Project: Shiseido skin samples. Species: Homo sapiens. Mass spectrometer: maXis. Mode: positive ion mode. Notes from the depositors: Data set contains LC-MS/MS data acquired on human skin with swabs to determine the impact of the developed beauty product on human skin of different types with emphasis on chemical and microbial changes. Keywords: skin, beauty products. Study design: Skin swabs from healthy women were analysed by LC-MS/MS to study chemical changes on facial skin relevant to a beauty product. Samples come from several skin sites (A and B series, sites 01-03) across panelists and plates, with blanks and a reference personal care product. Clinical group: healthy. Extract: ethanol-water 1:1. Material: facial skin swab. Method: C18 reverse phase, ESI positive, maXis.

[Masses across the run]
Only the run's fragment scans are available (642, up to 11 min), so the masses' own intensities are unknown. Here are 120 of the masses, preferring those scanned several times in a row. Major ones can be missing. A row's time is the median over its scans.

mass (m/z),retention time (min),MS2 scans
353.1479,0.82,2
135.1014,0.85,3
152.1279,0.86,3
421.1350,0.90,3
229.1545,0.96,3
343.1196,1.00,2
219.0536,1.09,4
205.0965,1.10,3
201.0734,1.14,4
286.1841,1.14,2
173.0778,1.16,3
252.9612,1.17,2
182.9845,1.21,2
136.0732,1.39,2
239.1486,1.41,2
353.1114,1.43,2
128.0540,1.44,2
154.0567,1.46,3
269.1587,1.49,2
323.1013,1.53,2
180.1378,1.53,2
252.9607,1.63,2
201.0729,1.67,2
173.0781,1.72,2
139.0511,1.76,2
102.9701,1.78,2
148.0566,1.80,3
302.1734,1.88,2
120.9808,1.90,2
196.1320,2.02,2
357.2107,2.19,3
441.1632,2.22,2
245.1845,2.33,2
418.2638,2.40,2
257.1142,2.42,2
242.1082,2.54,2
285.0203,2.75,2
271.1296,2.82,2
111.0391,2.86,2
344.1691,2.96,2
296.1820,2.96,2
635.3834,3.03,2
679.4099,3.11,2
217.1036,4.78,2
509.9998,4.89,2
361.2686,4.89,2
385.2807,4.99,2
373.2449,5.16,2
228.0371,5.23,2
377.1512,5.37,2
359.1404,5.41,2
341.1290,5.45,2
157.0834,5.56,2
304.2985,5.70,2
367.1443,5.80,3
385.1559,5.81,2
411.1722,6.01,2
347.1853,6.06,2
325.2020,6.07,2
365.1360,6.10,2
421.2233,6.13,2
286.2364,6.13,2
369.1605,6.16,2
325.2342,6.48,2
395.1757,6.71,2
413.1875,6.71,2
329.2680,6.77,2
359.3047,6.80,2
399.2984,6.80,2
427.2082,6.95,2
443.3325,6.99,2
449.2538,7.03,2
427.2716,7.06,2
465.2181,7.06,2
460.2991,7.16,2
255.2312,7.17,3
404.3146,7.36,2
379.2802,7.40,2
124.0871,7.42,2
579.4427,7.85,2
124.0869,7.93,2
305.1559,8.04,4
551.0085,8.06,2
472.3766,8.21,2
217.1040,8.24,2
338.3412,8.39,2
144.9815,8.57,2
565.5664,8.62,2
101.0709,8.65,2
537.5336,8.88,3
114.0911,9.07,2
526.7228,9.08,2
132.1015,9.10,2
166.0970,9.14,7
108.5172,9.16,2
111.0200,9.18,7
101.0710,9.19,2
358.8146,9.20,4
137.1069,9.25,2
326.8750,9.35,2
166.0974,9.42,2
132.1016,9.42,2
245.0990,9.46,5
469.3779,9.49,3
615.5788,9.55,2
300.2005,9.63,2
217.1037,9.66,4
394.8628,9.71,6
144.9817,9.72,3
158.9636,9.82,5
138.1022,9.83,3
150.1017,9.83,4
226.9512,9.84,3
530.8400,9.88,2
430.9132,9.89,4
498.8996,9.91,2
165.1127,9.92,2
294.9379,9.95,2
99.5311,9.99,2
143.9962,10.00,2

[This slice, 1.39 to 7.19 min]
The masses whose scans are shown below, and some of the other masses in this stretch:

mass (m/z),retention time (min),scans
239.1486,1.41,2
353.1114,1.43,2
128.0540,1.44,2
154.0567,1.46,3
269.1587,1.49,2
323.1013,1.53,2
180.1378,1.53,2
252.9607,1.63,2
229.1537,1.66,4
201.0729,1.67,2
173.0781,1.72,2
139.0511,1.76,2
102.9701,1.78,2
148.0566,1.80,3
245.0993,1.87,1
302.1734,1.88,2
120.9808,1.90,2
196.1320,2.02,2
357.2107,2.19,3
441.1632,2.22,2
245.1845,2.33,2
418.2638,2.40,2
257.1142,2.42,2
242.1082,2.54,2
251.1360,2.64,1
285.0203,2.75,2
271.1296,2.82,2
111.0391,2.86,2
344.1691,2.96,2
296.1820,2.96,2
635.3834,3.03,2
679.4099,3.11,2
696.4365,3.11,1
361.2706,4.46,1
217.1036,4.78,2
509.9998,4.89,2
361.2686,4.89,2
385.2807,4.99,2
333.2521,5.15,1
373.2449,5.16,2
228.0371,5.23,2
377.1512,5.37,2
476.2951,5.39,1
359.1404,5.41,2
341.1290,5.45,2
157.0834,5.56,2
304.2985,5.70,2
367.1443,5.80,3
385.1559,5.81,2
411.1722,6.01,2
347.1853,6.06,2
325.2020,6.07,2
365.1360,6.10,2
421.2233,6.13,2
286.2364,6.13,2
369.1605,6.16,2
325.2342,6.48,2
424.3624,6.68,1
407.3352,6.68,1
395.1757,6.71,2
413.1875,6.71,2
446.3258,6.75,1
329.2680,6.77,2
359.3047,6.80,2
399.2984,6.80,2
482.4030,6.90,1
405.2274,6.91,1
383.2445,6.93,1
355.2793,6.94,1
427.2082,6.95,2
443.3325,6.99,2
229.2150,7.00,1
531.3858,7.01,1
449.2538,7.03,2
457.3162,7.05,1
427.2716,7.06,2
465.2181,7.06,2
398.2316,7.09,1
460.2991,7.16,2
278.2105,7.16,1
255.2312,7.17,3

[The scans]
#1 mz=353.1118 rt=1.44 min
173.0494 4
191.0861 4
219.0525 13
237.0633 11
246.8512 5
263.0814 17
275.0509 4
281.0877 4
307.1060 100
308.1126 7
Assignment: Tentative composition C19H17N2O5+. A better scan would help confirm this.
Fragment ions: 263.0814: C16H11N2O2+ loss of C3H6O3; 307.1060: C18H15N2O3+ loss of CH2O2

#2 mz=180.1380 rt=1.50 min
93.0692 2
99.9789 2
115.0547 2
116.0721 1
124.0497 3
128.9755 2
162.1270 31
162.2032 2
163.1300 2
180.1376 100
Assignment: Ion formula C11H18NO+; adduct and structure open.
Fragment ions: 93.0692: C7H9+ loss of C4H9NO; 162.1270: C11H16N+ loss of H2O; 180.1376: precursor

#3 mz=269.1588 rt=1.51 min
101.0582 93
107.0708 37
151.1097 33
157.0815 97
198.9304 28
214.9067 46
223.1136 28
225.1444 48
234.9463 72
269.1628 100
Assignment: Tentative composition C11H25O7+. A better scan would help confirm this. Much of the strong signal is not assigned to this ion.

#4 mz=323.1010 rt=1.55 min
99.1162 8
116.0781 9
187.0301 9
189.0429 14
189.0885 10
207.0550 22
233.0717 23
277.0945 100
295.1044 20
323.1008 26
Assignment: Tentative composition C18H15N2O4+. A better scan would help confirm this.
Structure candidates for C18H14N2O4 [M+H]+, most likely first: CC(C(=O)O)N1C(=O)c2ccccc2N2C(=O)c3ccccc3C21 (in silico) 12%; other 88%
Fragment ions: 207.0550: C13H7N2O+; 233.0717: C15H9N2O+ loss of C3H6O3; 277.0945: C17H13N2O2+ loss of CH2O2

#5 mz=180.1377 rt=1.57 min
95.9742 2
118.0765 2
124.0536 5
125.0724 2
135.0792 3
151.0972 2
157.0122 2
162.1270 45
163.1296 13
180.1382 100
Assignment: Ion formula C11H18NO+; adduct and structure open. A better scan would help confirm this.
Fragment ions: 135.0792: C9H11O+ loss of C2H7N; 162.1270: C11H16N+ loss of H2O; 180.1382: precursor

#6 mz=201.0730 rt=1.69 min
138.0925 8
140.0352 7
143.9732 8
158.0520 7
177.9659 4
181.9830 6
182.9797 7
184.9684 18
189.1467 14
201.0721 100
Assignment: Reads as inorganic or metal-containing ion. A better scan would help confirm this.

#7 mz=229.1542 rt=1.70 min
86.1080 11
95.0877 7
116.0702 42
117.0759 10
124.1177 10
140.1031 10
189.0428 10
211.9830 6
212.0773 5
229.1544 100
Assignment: Ion formula C11H21N2O3+; adduct and structure open. A better scan would help confirm this.

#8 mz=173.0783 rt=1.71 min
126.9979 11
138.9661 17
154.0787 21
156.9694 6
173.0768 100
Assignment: Tentative composition C6H14NaO4+. Another ion of the same compound would help confirm this.

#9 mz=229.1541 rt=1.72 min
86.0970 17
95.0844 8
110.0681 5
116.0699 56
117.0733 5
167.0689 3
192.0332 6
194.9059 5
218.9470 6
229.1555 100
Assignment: Tentatively H-Ile-Pro-OH, CCC(C)C(N)C(=O)N1CCCC1C(=O)O or a related isomer (C11H20N2O3, [M+H]+). Class: Carboxylic acids and derivatives. A better scan would help confirm this.
Structure candidates for C11H20N2O3 [M+H]+, most likely first: H-Ile-Pro-OH, CCC(C)C(N)C(=O)N1CCCC1C(=O)O 34%; Leucylproline, CC(C)CC(N)C(=O)N1CCCC1C(=O)O 8%; other 58%
Fragment ions: 86.0970: C5H12N+; 95.0844: C7H11+; 116.0699: C5H10NO2+; 229.1555: precursor

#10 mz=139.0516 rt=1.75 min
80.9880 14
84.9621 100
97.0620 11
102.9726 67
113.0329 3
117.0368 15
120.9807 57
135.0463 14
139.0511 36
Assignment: Reads as inorganic or metal-containing ion.

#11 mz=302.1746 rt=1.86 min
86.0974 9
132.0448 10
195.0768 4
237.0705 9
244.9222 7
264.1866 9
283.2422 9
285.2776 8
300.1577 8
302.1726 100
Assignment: Low-mass fragments fit 86.0974 C5H12N+.

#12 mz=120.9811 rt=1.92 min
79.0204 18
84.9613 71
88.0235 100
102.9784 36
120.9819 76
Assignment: Reads as inorganic or metal-containing ion. A better scan would help confirm this.

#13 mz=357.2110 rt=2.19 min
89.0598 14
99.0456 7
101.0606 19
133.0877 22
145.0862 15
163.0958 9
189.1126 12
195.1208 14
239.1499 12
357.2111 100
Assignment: Likely formula C15H32O9 ([M+H]+, ion C15H33O9+). A better scan would help confirm this.
Structure candidates for C15H32O9 [M+H]+, most likely first: OCCOCCOCC(COCCOCCO)OCCOCCO 16%; 1,3-bis[2-[2-(2-hydroxyethoxy)ethoxy]ethoxy]propan-2-ol, OCCOCCOCCOCC(O)COCCOCCOCCO 12%; OCCOCCOCC(COCCO)(COCCO)COCCO 7%; OCCOCCOCCOCCOCCOCCOCC(O)CO 3%; COC(O)COCCOCCOCCOCCOCCOCCO 3%; other 59%
Fragment ions: 89.0598: C4H9O2+; 99.0456: C5H7O2+; 101.0606: C5H9O2+; 133.0877: C6H13O3+; 145.0862: C7H13O3+; 163.0958: C7H15O4+; 189.1126: C9H17O4+; 195.1208: C8H19O5+; 239.1499: C10H23O6+; 357.2111: precursor

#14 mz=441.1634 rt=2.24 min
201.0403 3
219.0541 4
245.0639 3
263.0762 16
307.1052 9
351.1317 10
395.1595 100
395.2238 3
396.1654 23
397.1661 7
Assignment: Tentative formulas, best first: C23H25N2O7+ 0.56. The first would be C23H24N2O7 as [M+H]+. Mass differences fit CH2O2 to 395.1595.

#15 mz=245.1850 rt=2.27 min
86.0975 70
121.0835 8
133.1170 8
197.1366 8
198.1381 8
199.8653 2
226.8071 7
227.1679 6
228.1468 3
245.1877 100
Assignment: Likely formula C12H24N2O3 ([M+H]+, ion C12H25N2O3+). Class: Carboxylic acids and derivatives. A better scan would help confirm this.
Structure candidates for C12H24N2O3 [M+H]+, most likely first: H-Leu-Ile-OH, CCC(C)C(NC(=O)C(N)CC(C)C)C(=O)O 16%; Leucylleucine, CC(C)CC(N)C(=O)NC(CC(C)C)C(=O)O 8%; H-Ile-Leu-OH, CCC(C)C(N)C(=O)NC(CC(C)C)C(=O)O 3%; other 73%
Fragment ions: 86.0975: C5H12N+; 245.1877: precursor

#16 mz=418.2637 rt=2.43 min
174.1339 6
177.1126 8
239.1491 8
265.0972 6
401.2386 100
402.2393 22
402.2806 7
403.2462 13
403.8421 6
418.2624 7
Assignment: Likely formula C17H36O10 ([M+NH4]+, ion C17H40NO10+). Class: Glycerolipids. A better scan would help confirm this.
Fragment ions: 177.1126: C8H17O4+; 239.1491: C10H23O6+; 401.2386: C17H37O10+ loss of NH3; 418.2624: precursor

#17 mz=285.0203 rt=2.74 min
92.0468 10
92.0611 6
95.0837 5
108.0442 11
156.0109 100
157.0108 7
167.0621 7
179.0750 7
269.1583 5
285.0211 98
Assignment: Likely Sulfachloropyridazine, Nc1ccc(S(=O)(=O)Nc2ccc(Cl)nn2)cc1 or a close isomer (C10H9ClN4O2S, [M+H]+). Class: Benzene and substituted derivatives. A better scan would help confirm this.
Fragment ions: 108.0442: C6H6NO+; 156.0109: C6H6NO2S+; 285.0211: precursor

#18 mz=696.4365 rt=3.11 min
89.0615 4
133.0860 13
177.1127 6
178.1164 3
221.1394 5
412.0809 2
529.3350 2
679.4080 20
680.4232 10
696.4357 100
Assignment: HO-PEG15-OH, OCCOCCOCCOCCOCCOCCOCCOCCOCCOCCOCCOCCOCCOCCOCCO; C30H62O16, [M+NH4]+. No standard was run. Class: Organooxygen compounds.
Structure candidates for C30H62O16 [M+NH4]+, most likely first: HO-PEG15-OH, OCCOCCOCCOCCOCCOCCOCCOCCOCCOCCOCCOCCOCCOCCOCCO 100%; other 0%
Fragment ions: 89.0615: C4H9O2+ (piece *CCOCCO); 133.0860: C6H13O3+ (piece *CCOCCOCCO); 177.1127: C8H17O4+ (piece *CCOCCOCCOCCO); 221.1394: C10H21O5+ (piece *CCOCCOCCOCCOCCO); 679.4080: C30H63O16+ loss of NH3; 696.4357: precursor

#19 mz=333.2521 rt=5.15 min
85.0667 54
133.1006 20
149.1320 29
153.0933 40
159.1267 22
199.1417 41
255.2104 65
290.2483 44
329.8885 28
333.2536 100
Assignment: Tentative formulas, best first: C20H33N2O2+ 0.50. Mass differences fit HNCO to 290.2483. Low-mass fragments fit 85.0667 C5H9O+.

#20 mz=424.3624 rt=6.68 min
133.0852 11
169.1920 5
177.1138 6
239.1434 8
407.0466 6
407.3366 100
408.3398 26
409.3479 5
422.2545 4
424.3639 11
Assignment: Ion formula C22H50NO6+; adduct and structure open. Another ion of the same compound would help confirm this.
Fragment ions: 407.3366: C22H47O6+ loss of NH3; 424.3639: precursor

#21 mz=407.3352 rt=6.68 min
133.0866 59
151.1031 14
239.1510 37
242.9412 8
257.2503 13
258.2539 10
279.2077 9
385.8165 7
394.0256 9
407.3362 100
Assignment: Tentatively Laureth-5, CCCCCCCCCCCCOCCOCCOCCOCCOCCO or a related isomer (C22H46O6, [M+H]+). Class: Organooxygen compounds.
Structure candidates for C22H46O6 [M+H]+, most likely first: Laureth-5, CCCCCCCCCCCCOCCOCCOCCOCCOCCO 43%; CCCCCCCCCC(C)COCCOCCOCCOCCOCCO 5%; CCCCCCCCCCC(C)OCCOCCOCCOCCOCCO 5%; CCCCCCCCC(C)CCOCCOCCOCCOCCOCCO 4%; CCCCCC(C)CCCCCOCCOCCOCCOCCOCCO 4%; other 39%
Fragment ions: 239.1510: C10H23O6+; 257.2503: C16H33O2+; 407.3362: precursor

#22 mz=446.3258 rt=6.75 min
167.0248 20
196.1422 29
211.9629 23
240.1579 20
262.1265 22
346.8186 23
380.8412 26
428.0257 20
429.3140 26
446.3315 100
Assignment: Tentative composition C27H44NO4+. Much of the strong signal is not assigned to this ion.

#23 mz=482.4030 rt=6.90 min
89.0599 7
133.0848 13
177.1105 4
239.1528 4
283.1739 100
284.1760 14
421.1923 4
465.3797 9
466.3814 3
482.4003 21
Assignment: Likely formula C25H52O7 ([M+NH4]+, ion C25H56NO7+).
Fragment ions: 283.1739: C12H27O7+; 465.3797: C25H53O7+ loss of NH3; 482.4003: precursor

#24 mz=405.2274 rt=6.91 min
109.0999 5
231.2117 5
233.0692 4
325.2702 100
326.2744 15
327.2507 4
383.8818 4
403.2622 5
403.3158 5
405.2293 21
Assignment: Likely formula C18H38O6S ([M+Na]+, ion C18H38NaO6S+). A better scan would help confirm this.
Structure candidates for C18H38O6S [M+Na]+, most likely first: 2-(2-tetradecoxyethoxy)ethyl hydrogen sulfate, CCCCCCCCCCCCCCOCCOCCOS(=O)(=O)O 35%; other 65%
Fragment ions: 325.2702: C18H38NaO3+ loss of SO3; 327.2507: C17H36NaO4+ loss of CH2O2S; 405.2293: precursor

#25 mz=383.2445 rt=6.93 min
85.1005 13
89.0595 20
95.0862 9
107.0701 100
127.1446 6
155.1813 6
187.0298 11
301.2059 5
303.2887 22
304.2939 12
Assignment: Comes out with scan 24, and together they fit one molecule, C18H38O6S, as [M+Na]+ there and [M+H]+ here. Likely 2-(2-tetradecoxyethoxy)ethyl hydrogen sulfate, CCCCCCCCCCCCCCOCCOCCOS(=O)(=O)O or a close isomer (C18H38O6S, [M+H]+). Class: Organic sulfuric acids and derivatives.
Fragment ions: 85.1005: C6H13+; 89.0595: C4H9O2+; 95.0862: C7H11+; 107.0701: C4H11O3+; 155.1813: C11H23+; 303.2887: C18H39O3+ loss of SO3

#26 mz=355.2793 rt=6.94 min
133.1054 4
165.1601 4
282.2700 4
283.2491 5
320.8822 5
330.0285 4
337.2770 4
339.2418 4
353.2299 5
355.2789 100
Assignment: Tentative composition C19H40NaO4+. Another ion of the same compound would help confirm this.

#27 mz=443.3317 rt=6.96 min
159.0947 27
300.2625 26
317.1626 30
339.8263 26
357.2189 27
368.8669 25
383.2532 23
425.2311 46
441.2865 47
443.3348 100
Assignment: Tentative composition C23H48NaO6+. Another ion of the same compound would help confirm this. Much of the strong signal is not assigned to this ion.

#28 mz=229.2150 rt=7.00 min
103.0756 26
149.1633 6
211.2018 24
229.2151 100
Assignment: Tentative composition C14H29O2+.

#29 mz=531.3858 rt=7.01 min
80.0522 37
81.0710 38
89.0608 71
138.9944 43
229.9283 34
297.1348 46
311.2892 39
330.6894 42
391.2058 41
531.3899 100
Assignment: Tentative composition C27H56NaO8+. Another ion of the same compound would help confirm this. Much of the strong signal is not assigned to this ion.

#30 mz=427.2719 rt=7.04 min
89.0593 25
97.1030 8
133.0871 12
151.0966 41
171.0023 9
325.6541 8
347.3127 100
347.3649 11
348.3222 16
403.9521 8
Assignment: Likely 2-[2-(2-tetradecoxyethoxy)ethoxy]ethyl hydrogen sulfate, CCCCCCCCCCCCCCOCCOCCOCCOS(=O)(=O)O or a close isomer (C20H42O7S, [M+H]+). Class: Organic sulfuric acids and derivatives.
Fragment ions: 89.0593: C4H9O2+; 97.1030: C7H13+; 133.0871: C6H13O3+; 151.0966: C6H15O4+; 347.3127: C20H43O4+ loss of SO3

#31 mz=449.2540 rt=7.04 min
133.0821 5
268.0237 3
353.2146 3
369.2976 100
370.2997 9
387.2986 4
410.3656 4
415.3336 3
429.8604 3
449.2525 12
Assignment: Elutes with scan 30, and the two masses fit one molecule, C20H42O7S, as [M+H]+ there and [M+Na]+ here. Likely 2-[2-(2-tetradecoxyethoxy)ethoxy]ethyl hydrogen sulfate, CCCCCCCCCCCCCCOCCOCCOCCOS(=O)(=O)O or a close isomer (C20H42O7S, [M+Na]+). Class: Organic sulfuric acids and derivatives.
Fragment ions: 369.2976: C20H42NaO4+ loss of SO3; 449.2525: precursor

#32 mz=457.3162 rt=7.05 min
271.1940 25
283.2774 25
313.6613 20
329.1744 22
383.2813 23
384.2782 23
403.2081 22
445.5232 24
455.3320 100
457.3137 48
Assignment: Tentative composition C23H46NaO7+. Another ion of the same compound would help confirm this. Much of the strong signal is not assigned to this ion.

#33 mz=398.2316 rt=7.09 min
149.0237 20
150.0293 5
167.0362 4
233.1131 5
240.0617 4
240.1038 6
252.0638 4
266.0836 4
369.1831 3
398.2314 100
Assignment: [M+H]+ of C24H31NO4; best candidate, uncertain: Diethylamino hydroxybenzoyl hexyl benzoate, CCCCCCOC(=O)c1ccccc1C(=O)c1ccc(N(CC)CC)cc1O. Class: Benzene and substituted derivatives.
Structure candidates for C24H31NO4 [M+H]+, most likely first: Diethylamino hydroxybenzoyl hexyl benzoate, CCCCCCOC(=O)c1ccccc1C(=O)c1ccc(N(CC)CC)cc1O 58%; 2-[4-[ethyl(octyl)amino]-2-hydroxybenzoyl]benzoic acid, CCCCCCCCN(CC)c1ccc(C(=O)c2ccccc2C(=O)O)c(O)c1 12%; CCN(CC)c1ccc(C(=O)c2ccccc2C(=O)OCC(C)(C)CC)c(O)c1 6%; CC(C)CCN(CCC(C)C)c1ccc(C(=O)c2ccccc2C(=O)O)c(O)c1 4%; hexyl 2-[5-(diethylamino)-2-hydroxybenzoyl]benzoate, CCCCCCOC(=O)c1ccccc1C(=O)c1cc(N(CC)CC)ccc1O 4%; other 16%
Fragment ions: 149.0237: C8H5O3+; 240.1038: C15H14NO2+; 398.2314: precursor

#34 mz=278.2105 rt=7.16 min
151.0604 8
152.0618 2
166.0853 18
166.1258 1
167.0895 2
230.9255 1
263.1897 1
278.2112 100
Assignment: [M+H]+ of C17H27NO2, probably 2-Ethylhexyl 4-(dimethylamino)benzoate, CCCCC(CC)COC(=O)c1ccc(N(C)C)cc1. Class: Benzene and substituted derivatives.
Structure candidates for C17H27NO2 [M+H]+, most likely first: 2-Ethylhexyl 4-(dimethylamino)benzoate, CCCCC(CC)COC(=O)c1ccc(N(C)C)cc1 79%; octyl 4-(dimethylamino)benzoate, CCCCCCCCOC(=O)c1ccc(N(C)C)cc1 8%; other 13%
Fragment ions: 166.0853: C9H12NO2+ (piece *OC(=O)c1ccc(N(C)C)cc1); 278.2112: precursor

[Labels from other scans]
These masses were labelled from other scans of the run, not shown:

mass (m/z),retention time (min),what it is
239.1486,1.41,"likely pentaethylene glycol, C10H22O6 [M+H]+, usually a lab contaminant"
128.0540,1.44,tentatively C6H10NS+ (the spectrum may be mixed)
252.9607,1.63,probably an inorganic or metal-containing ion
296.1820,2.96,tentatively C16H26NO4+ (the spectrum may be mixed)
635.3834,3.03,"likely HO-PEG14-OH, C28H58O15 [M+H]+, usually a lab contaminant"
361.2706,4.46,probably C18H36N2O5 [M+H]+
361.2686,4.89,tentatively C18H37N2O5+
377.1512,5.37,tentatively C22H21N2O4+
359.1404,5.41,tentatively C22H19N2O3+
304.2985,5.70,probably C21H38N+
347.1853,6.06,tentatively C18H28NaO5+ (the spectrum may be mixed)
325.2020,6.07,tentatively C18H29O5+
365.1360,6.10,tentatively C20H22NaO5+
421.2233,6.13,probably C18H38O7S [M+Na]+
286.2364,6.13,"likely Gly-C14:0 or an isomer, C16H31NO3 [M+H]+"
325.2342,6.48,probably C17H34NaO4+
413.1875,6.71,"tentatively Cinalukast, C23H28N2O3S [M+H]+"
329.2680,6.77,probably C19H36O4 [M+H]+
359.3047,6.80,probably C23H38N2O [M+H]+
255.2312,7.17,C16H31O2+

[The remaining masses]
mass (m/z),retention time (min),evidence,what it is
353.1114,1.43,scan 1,tentatively C19H17N2O5+
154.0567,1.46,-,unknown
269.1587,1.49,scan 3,tentatively C11H25O7+ (the spectrum may be mixed)
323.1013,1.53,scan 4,tentatively C18H15N2O4+
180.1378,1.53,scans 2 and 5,C11H18NO+
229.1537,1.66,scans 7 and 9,"tentatively H-Ile-Pro-OH or an isomer, C11H20N2O3 [M+H]+"
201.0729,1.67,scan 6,probably an inorganic or metal-containing ion
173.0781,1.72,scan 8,tentatively C6H14NaO4+
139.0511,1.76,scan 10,probably an inorganic or metal-containing ion
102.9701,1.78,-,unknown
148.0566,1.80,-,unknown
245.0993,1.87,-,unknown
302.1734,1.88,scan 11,unknown
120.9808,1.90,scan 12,probably an inorganic or metal-containing ion
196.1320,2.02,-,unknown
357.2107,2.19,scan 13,probably C15H32O9 [M+H]+
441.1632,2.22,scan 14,unknown
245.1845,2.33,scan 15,probably C12H24N2O3 [M+H]+
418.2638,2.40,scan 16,probably C17H36O10 [M+NH4]+
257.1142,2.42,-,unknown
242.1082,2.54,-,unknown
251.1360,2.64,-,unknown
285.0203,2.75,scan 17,"likely Sulfachloropyridazine or an isomer, C10H9ClN4O2S [M+H]+, often an added standard"
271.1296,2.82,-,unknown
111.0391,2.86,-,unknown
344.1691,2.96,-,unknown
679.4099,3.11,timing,"probably [M+H]+ of the molecule that gives 696.4365 (HO-PEG15-OH), usually a lab contaminant"
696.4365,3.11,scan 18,"HO-PEG15-OH, C30H62O16 [M+NH4]+, usually a lab contaminant"
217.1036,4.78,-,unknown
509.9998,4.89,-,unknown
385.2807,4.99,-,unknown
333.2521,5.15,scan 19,unknown
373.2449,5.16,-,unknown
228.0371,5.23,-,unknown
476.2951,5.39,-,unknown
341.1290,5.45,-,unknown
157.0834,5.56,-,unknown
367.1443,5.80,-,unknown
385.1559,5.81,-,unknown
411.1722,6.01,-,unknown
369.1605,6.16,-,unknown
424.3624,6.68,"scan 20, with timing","probably [M+NH4]+ of the molecule that gives 407.3352 (tentatively Laureth-5 or an isomer), usually a lab contaminant"
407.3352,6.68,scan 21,"tentatively Laureth-5 or an isomer, C22H46O6 [M+H]+, usually a lab contaminant"
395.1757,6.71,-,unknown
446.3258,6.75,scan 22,tentatively C27H44NO4+ (the spectrum may be mixed)
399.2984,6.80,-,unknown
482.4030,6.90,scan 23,probably C25H52O7 [M+NH4]+
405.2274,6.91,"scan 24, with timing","probably [M+Na]+ of the molecule that gives 383.2445 (C18H38O6S), usually a lab contaminant"
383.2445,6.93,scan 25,"likely 2-(2-tetradecoxyethoxy)ethyl hydrogen sulfate or an isomer, C18H38O6S [M+H]+, usually a lab contaminant"
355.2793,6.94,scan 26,tentatively C19H40NaO4+
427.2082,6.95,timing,"probably [M+2Na-H]+ of the molecule that gives 383.2445 (C18H38O6S), usually a lab contaminant"
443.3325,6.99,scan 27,tentatively C23H48NaO6+ (the spectrum may be mixed)
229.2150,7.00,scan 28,tentatively C14H29O2+
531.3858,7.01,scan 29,tentatively C27H56NaO8+ (the spectrum may be mixed)
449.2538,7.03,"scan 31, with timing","probably [M+Na]+ of the molecule that gives 427.2716 (C20H42O7S), usually a lab contaminant"
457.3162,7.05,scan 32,tentatively C23H46NaO7+ (the spectrum may be mixed)
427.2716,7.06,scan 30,"likely 2-[2-(2-tetradecoxyethoxy)ethoxy]ethyl hydrogen sulfate or an isomer, C20H42O7S [M+H]+, usually a lab contaminant"
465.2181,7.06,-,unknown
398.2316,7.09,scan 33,"tentatively Diethylamino hydroxybenzoyl hexyl benzoate, C24H31NO4 [M+H]+"
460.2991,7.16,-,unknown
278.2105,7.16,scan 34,"likely 2-Ethylhexyl 4-(dimethylamino)benzoate, C17H27NO2 [M+H]+"

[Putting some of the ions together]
- At 3.11 min, 2 masses probably come from one molecule, HO-PEG15-OH (C30H62O16), usually a lab contaminant: 696.4365 [M+NH4]+ and 679.4099 [M+H]+.
- At 6.68 min, 2 masses probably come from one molecule, tentatively Laureth-5 or an isomer (C22H46O6), usually a lab contaminant: 407.3352 [M+H]+ and 424.3624 [M+NH4]+.
- At 6.93 min, 3 masses probably come from one molecule, likely 2-(2-tetradecoxyethoxy)ethyl hydrogen sulfate or an isomer (C18H38O6S), usually a lab contaminant: 383.2445 [M+H]+, 405.2274 [M+Na]+ and 427.2082 [M+2Na-H]+.
- At 7.06 min, 2 masses probably come from one molecule, likely 2-[2-(2-tetradecoxyethoxy)ethoxy]ethyl hydrogen sulfate or an isomer (C20H42O7S), usually a lab contaminant: 427.2716 [M+H]+ and 449.2538 [M+Na]+.